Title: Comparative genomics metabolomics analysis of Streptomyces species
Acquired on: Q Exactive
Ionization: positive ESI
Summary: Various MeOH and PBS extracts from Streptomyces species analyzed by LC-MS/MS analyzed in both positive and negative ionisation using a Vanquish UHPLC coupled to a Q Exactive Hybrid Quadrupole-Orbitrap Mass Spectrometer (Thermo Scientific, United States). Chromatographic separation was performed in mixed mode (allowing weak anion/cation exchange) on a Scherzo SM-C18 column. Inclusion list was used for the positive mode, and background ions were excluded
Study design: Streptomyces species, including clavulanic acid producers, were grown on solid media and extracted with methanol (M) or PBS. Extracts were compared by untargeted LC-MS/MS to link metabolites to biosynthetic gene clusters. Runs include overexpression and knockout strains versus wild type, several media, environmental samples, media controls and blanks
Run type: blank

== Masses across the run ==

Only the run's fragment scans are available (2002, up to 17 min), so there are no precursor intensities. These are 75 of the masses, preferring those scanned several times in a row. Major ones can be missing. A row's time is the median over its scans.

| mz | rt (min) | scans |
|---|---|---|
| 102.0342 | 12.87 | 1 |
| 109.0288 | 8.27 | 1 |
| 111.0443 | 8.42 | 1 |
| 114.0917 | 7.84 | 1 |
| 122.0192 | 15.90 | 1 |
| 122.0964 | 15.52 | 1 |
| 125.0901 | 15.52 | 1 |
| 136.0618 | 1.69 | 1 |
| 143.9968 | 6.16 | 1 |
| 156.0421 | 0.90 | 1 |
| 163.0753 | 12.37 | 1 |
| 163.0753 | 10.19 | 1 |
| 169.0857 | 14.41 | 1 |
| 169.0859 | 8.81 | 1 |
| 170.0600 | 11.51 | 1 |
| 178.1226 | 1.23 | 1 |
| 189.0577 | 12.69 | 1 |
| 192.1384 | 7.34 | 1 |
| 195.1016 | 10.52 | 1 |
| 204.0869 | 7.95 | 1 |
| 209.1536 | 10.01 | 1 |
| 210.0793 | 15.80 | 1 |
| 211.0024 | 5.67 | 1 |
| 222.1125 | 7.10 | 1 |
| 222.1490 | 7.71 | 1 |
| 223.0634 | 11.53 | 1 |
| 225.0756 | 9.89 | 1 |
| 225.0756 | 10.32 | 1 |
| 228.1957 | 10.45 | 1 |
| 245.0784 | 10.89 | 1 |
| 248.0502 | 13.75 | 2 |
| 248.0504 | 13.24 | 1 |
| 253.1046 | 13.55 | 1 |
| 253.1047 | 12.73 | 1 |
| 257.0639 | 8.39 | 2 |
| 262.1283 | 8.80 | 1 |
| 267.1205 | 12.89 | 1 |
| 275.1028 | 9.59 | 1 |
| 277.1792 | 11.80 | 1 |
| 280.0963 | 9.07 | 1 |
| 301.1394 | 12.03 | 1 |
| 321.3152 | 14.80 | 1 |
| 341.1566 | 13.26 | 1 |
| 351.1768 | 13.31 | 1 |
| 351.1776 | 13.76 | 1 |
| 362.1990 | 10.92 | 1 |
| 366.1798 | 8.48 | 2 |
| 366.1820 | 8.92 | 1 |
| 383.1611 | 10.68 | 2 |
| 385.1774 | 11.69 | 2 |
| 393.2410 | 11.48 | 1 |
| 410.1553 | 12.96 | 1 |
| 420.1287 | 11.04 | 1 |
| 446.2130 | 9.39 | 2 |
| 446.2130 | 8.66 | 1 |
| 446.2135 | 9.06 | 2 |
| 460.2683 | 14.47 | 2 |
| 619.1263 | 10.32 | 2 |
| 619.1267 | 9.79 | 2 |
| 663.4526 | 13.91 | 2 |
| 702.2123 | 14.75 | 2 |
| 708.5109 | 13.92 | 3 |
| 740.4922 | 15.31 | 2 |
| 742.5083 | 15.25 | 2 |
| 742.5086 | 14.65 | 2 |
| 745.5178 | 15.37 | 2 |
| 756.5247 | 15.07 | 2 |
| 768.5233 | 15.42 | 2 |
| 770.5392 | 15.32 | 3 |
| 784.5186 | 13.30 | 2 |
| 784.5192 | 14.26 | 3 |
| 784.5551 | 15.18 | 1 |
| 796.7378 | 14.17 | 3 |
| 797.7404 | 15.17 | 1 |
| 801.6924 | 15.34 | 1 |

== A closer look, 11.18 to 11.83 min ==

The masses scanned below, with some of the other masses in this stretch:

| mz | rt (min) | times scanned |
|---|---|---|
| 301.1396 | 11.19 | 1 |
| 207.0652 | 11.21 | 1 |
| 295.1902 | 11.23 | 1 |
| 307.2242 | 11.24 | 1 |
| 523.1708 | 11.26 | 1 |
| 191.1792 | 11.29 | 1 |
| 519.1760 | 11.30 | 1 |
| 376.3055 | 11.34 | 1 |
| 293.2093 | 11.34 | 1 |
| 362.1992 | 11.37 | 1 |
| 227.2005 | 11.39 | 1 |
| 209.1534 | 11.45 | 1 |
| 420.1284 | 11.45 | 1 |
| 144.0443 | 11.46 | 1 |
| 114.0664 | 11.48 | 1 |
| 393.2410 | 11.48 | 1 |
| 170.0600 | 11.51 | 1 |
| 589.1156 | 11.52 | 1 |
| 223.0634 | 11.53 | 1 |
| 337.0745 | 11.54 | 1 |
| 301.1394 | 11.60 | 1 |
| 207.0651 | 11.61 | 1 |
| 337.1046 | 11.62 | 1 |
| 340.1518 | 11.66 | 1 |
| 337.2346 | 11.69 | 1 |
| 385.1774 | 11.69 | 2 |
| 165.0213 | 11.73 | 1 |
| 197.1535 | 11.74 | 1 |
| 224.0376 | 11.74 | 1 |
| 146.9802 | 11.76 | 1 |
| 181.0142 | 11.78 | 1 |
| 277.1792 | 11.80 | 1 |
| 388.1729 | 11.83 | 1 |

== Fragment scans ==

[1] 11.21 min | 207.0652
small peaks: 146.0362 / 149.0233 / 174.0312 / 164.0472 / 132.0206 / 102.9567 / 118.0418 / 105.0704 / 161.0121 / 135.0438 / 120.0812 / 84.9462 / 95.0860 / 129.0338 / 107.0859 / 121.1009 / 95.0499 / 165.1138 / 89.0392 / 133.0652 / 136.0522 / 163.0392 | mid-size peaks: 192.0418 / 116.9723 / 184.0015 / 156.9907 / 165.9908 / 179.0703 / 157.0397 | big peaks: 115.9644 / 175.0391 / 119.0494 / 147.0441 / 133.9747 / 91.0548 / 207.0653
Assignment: Ion formula C11H11O4+; adduct and structure open.
Peak assignments: 91.0548 = C7H7+; 119.0494 = C8H7O+; 147.0441 = C9H7O2+; 149.0233 = C8H5O3+; 175.0391 = C10H7O3+; 179.0703 = C10H11O3+; 192.0418 = C10H8O4+•; 207.0653 = C11H11O4+ precursor

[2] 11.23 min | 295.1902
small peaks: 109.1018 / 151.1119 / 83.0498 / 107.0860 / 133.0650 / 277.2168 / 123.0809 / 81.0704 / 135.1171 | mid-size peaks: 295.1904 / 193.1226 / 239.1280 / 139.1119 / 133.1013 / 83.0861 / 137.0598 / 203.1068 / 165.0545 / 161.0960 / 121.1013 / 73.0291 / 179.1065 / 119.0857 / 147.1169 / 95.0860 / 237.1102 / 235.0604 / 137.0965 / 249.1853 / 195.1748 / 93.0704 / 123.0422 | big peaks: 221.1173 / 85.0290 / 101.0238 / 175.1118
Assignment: Ion C17H27O4+, likely [M+H]+ of C17H26O4; structure open.
Peak assignments: 73.0291 = C3H5O2+; 83.0498 = C5H7O+; 83.0861 = C6H11+; 85.0290 = C4H5O2+; 93.0704 = C7H9+; 95.0860 = C7H11+; 101.0238 = C4H5O3+; 107.0860 = C8H11+; 109.1018 = C8H13+; 119.0857 = C9H11+; 121.1013 = C9H13+; 123.0809 = C8H11O+; 133.0650 = C9H9O+; 133.1013 = C10H13+; 137.0598 = C8H9O2+; 137.0965 = C9H13O+; 139.1119 = C9H15O+; 147.1169 = C11H15+; 151.1119 = C10H15O+; 161.0960 = C11H13O+; 165.0545 = C9H9O3+; 175.1118 = C12H15O+; 179.1065 = C11H15O2+; 193.1226 = C12H17O2+; 195.1748 = C13H23O+; 221.1173 = C13H17O3+; 239.1280 = C13H19O4+; 249.1853 = C16H25O2+; 295.1904 = C17H27O4+ precursor

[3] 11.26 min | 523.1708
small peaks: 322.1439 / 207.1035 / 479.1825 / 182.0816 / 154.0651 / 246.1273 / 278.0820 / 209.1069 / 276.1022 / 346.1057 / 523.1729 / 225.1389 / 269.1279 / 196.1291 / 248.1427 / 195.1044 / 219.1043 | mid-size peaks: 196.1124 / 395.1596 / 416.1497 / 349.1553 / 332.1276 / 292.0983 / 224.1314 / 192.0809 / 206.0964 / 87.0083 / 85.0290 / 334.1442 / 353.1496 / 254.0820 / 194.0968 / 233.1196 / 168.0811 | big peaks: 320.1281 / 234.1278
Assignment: Small ions: 87.0083 C3H3O3+, 85.0290 C4H5O2+. Tentative formulas, best first: C27H27N2O9+, score 0.40. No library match.

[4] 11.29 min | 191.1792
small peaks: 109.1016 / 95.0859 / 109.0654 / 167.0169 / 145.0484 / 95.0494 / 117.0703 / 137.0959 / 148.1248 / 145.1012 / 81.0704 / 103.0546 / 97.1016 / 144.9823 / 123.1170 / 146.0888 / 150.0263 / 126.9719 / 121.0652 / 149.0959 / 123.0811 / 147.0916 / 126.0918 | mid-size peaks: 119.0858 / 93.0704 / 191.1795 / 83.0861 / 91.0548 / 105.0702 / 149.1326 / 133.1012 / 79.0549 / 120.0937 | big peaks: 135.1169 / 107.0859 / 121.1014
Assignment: Ion formula C14H23+; adduct and structure open.
Peak assignments: 79.0549 = C6H7+; 83.0861 = C6H11+; 91.0548 = C7H7+; 93.0704 = C7H9+; 95.0859 = C7H11+; 105.0702 = C8H9+; 107.0859 = C8H11+; 109.1016 = C8H13+; 119.0858 = C9H11+; 121.1014 = C9H13+; 133.1012 = C10H13+; 135.1169 = C10H15+; 149.1326 = C11H17+; 191.1795 = C14H23+ precursor

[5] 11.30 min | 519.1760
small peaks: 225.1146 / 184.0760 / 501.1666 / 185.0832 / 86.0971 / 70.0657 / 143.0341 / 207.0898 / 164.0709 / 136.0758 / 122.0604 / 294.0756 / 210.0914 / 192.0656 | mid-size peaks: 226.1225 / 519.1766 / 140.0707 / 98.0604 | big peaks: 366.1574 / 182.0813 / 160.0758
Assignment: Tentative formulas, best first: C28H27N2O8+, score 0.71. The first would be C28H26N2O8 as [M+H]+. Assuming C28H27N2O8+: assigned product ions: 226.1225 C15H16NO+, 182.0813 C9H12NO3+, 160.0758 C10H10NO+, 140.0707 C7H10NO2+, 98.0604 C5H8NO+. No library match.

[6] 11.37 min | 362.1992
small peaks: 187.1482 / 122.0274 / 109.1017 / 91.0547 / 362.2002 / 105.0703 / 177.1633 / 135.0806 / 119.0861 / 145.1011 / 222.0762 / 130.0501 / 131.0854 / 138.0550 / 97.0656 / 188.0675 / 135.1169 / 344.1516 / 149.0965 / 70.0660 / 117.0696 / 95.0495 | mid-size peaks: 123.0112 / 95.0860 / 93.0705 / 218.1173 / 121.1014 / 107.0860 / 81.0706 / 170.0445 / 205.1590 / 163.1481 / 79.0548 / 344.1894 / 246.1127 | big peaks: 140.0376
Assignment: Tentative formulas, best first: C17H32NO5S+, score 0.52; C19H29N3O2P+, score 0.12. The first would be C17H31NO5S as [M+H]+. Assuming C17H32NO5S+: assigned ions: 344.1894 C17H30NO4S+, 205.1590 C14H21O+, 187.1482 C14H19+, 170.0445 C7H8NO4+, 163.1481 C12H19+, 140.0376 C3H10NO3S+, 123.0112 C3H7O3S+, 122.0274 C3H8NO2S+, 121.1014 C9H13+, 109.1017 C8H13+, 107.0860 C8H11+, 95.0860 C7H11+, 93.0705 C7H9+, 91.0547 C7H7+, 81.0706 C6H9+, 79.0548 C6H7+. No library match.

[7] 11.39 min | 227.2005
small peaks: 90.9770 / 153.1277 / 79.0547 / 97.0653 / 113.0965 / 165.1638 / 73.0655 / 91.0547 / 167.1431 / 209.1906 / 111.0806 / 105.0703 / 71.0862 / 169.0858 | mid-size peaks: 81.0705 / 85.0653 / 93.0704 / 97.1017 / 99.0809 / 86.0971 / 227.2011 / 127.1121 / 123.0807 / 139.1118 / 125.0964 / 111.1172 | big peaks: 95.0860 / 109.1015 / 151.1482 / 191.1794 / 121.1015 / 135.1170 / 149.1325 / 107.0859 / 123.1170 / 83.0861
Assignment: Ion formula C14H27O2+; adduct and structure open.
Peak assignments: 79.0547 = C6H7+; 81.0705 = C6H9+; 83.0861 = C6H11+; 85.0653 = C5H9O+; 93.0704 = C7H9+; 95.0860 = C7H11+; 97.0653 = C6H9O+; 97.1017 = C7H13+; 99.0809 = C6H11O+; 107.0859 = C8H11+; 109.1015 = C8H13+; 111.1172 = C8H15+; 113.0965 = C7H13O+; 121.1015 = C9H13+; 123.0807 = C8H11O+; 123.1170 = C9H15+; 125.0964 = C8H13O+; 127.1121 = C8H15O+; 139.1118 = C9H15O+; 149.1325 = C11H17+; 151.1482 = C11H19+; 153.1277 = C10H17O+; 165.1638 = C12H21+; 191.1794 = C14H23+; 227.2011 = C14H27O2+ precursor

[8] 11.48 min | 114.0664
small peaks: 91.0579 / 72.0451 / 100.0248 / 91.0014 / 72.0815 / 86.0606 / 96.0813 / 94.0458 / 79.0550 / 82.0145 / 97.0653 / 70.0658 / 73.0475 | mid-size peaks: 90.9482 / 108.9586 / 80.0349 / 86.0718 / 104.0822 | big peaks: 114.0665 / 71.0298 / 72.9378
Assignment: Ion formula probably C4H8N3O+. The call may need more than this one scan. Some main peaks are unassigned, so the spectrum may be mixed.

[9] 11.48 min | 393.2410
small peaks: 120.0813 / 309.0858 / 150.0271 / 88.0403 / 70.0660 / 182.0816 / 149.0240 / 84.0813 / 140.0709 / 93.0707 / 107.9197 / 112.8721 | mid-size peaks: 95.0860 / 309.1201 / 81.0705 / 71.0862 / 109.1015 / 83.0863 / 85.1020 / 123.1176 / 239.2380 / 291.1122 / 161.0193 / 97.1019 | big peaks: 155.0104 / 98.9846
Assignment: Ion formula C19H38O6P+; adduct and structure open. Class: Glycerophospholipids.
Peak assignments: 71.0862 = C5H11+; 81.0705 = C6H9+; 83.0863 = C6H11+; 85.1020 = C6H13+; 95.0860 = C7H11+; 97.1019 = C7H13+; 98.9846 = H4O4P+; 109.1015 = C8H13+; 123.1176 = C9H15+; 155.0104 = C3H8O5P+; 239.2380 = C16H31O+

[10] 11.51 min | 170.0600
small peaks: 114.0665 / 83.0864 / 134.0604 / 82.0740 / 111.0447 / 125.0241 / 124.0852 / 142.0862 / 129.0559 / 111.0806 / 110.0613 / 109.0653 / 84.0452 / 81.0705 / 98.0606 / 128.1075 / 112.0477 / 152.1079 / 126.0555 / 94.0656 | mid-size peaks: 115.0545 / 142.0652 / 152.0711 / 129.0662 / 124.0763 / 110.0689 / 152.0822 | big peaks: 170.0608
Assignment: Ion formula C11H8NO+; adduct and structure open.

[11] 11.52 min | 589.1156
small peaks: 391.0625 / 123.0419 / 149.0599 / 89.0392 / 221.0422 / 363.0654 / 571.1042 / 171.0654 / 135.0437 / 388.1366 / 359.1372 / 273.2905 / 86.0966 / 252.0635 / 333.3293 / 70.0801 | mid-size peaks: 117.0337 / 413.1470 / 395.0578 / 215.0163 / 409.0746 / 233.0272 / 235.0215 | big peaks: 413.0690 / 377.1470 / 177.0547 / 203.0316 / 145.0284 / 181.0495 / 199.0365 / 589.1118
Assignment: Ion C25H26NaO15+, likely [M+Na]+ of C25H26O15; structure open. Class: Organooxygen compounds.
Ranked candidates for C25H26O15 [M+Na]+: COc1cc(C=CC(=O)OC(C(=O)O)C(O)C(O)C(OC(=O)c2cc(OC)c(O)c(OC)c2)C(=O)O)ccc1O (in silico) (0.13); COc1cc(C=CC(=O)OC(C(O)C(=O)O)C(O)C(OC(=O)c2cc(OC)c(O)c(OC)c2)C(=O)O)ccc1O (in silico) (0.05); none of these (0.82)
Peak assignments: 89.0392 = C7H5+; 117.0337 = C8H5O+; 123.0419 = C5H8NaO2+; 145.0284 = C9H5O2+; 149.0599 = C9H9O2+; 177.0547 = C10H9O3+; 181.0495 = C9H9O4+; 199.0365 = C10H8NaO3+; 203.0316 = C9H8NaO4+; 215.0163 = C6H8NaO7+; 233.0272 = C6H10NaO8+; 235.0215 = C9H8NaO6+; 395.0578 = C15H16NaO11+; 409.0746 = C16H18NaO11+; 413.0690 = C15H18NaO12+; 589.1118 = C25H26NaO15+ precursor

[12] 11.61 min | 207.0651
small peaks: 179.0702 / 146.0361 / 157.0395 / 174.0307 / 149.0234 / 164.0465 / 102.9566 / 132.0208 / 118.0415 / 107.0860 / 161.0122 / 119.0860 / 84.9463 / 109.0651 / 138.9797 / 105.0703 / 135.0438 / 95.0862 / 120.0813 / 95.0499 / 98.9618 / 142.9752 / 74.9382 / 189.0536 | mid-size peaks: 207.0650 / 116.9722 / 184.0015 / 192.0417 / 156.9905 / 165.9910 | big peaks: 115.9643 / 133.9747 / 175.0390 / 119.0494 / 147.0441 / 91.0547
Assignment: Ion formula C11H11O4+; adduct and structure open.

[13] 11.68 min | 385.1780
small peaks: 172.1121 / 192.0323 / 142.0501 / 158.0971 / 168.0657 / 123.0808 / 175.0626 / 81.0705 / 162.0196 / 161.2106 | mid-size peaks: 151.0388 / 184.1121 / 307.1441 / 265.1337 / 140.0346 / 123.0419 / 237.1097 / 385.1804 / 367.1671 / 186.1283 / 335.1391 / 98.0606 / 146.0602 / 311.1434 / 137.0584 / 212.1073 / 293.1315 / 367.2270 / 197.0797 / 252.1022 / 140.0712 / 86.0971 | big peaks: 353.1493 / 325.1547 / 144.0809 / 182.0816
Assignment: Small ions: 151.0388 C8H7O3+, 144.0809 C10H10N+, 140.0712 C7H10NO2+, 140.0346 C6H6NO3+, 98.0606 C5H8NO+, 86.0971 C5H12N+. No formula scored well. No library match.

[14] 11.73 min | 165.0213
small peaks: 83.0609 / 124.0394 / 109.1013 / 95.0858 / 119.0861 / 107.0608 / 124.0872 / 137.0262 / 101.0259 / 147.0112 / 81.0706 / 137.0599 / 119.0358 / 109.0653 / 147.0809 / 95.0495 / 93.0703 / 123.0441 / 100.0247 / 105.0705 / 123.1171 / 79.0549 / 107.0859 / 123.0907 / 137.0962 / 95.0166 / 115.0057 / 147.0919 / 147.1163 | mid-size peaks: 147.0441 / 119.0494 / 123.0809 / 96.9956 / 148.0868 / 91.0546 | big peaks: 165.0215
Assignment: No formula scored well. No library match.

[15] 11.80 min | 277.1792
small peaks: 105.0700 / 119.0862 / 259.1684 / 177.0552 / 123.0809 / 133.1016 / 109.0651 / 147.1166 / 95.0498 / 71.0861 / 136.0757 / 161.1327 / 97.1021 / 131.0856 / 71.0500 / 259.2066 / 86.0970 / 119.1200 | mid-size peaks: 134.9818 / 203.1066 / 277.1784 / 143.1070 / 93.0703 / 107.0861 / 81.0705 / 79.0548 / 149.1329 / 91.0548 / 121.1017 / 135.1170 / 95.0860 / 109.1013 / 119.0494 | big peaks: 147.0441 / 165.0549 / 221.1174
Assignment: Ion formula C17H25O3+; adduct and structure open.
Peak assignments: 79.0548 = C6H7+; 81.0705 = C6H9+; 91.0548 = C7H7+; 93.0703 = C7H9+; 95.0860 = C7H11+; 105.0700 = C8H9+; 107.0861 = C8H11+; 109.1013 = C8H13+; 119.0494 = C8H7O+; 119.0862 = C9H11+; 121.1017 = C9H13+; 135.1170 = C10H15+; 143.1070 = C8H15O2+; 147.0441 = C9H7O2+; 149.1329 = C11H17+; 165.0549 = C9H9O3+; 203.1066 = C13H15O2+; 221.1174 = C13H17O3+; 277.1784 = C17H25O3+ precursor

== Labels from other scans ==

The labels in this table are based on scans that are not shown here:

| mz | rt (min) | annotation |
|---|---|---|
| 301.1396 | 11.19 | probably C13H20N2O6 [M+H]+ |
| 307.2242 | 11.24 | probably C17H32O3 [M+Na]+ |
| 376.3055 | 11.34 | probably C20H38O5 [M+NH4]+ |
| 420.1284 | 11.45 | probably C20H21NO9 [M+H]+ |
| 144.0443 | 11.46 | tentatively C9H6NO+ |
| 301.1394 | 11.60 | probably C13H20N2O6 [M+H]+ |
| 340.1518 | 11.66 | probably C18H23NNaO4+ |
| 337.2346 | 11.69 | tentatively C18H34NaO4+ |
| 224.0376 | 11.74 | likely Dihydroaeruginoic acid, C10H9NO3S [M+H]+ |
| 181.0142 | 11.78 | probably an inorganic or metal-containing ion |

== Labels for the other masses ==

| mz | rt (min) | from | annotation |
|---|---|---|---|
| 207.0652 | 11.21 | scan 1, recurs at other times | C11H11O4+ (perhaps background, or a peak's tail) |
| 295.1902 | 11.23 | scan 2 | probably C17H26O4 [M+H]+ |
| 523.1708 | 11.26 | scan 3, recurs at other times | unassigned (perhaps background, or a peak's tail) |
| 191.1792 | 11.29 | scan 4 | C14H23+ |
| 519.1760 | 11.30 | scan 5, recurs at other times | unassigned (perhaps background, or a peak's tail) |
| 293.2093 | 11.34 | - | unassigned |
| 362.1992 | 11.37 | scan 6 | unassigned |
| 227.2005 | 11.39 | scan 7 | C14H27O2+ |
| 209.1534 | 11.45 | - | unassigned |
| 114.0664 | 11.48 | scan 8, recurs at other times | tentatively C4H8N3O+ (the spectrum may be mixed) (perhaps background, or a peak's tail) |
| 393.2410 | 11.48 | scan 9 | C19H38O6P+ |
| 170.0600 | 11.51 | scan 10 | probably C11H8NO+ |
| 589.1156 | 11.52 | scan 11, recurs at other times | probably C25H26O15 [M+Na]+ (perhaps background, or a peak's tail) |
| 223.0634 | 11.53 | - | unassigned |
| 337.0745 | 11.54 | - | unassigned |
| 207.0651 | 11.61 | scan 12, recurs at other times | probably C11H11O4+ (perhaps background, or a peak's tail) |
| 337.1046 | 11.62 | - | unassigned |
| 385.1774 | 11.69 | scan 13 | unassigned |
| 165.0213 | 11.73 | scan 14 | unassigned |
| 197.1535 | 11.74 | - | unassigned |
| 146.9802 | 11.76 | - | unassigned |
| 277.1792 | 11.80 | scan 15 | C17H25O3+ |
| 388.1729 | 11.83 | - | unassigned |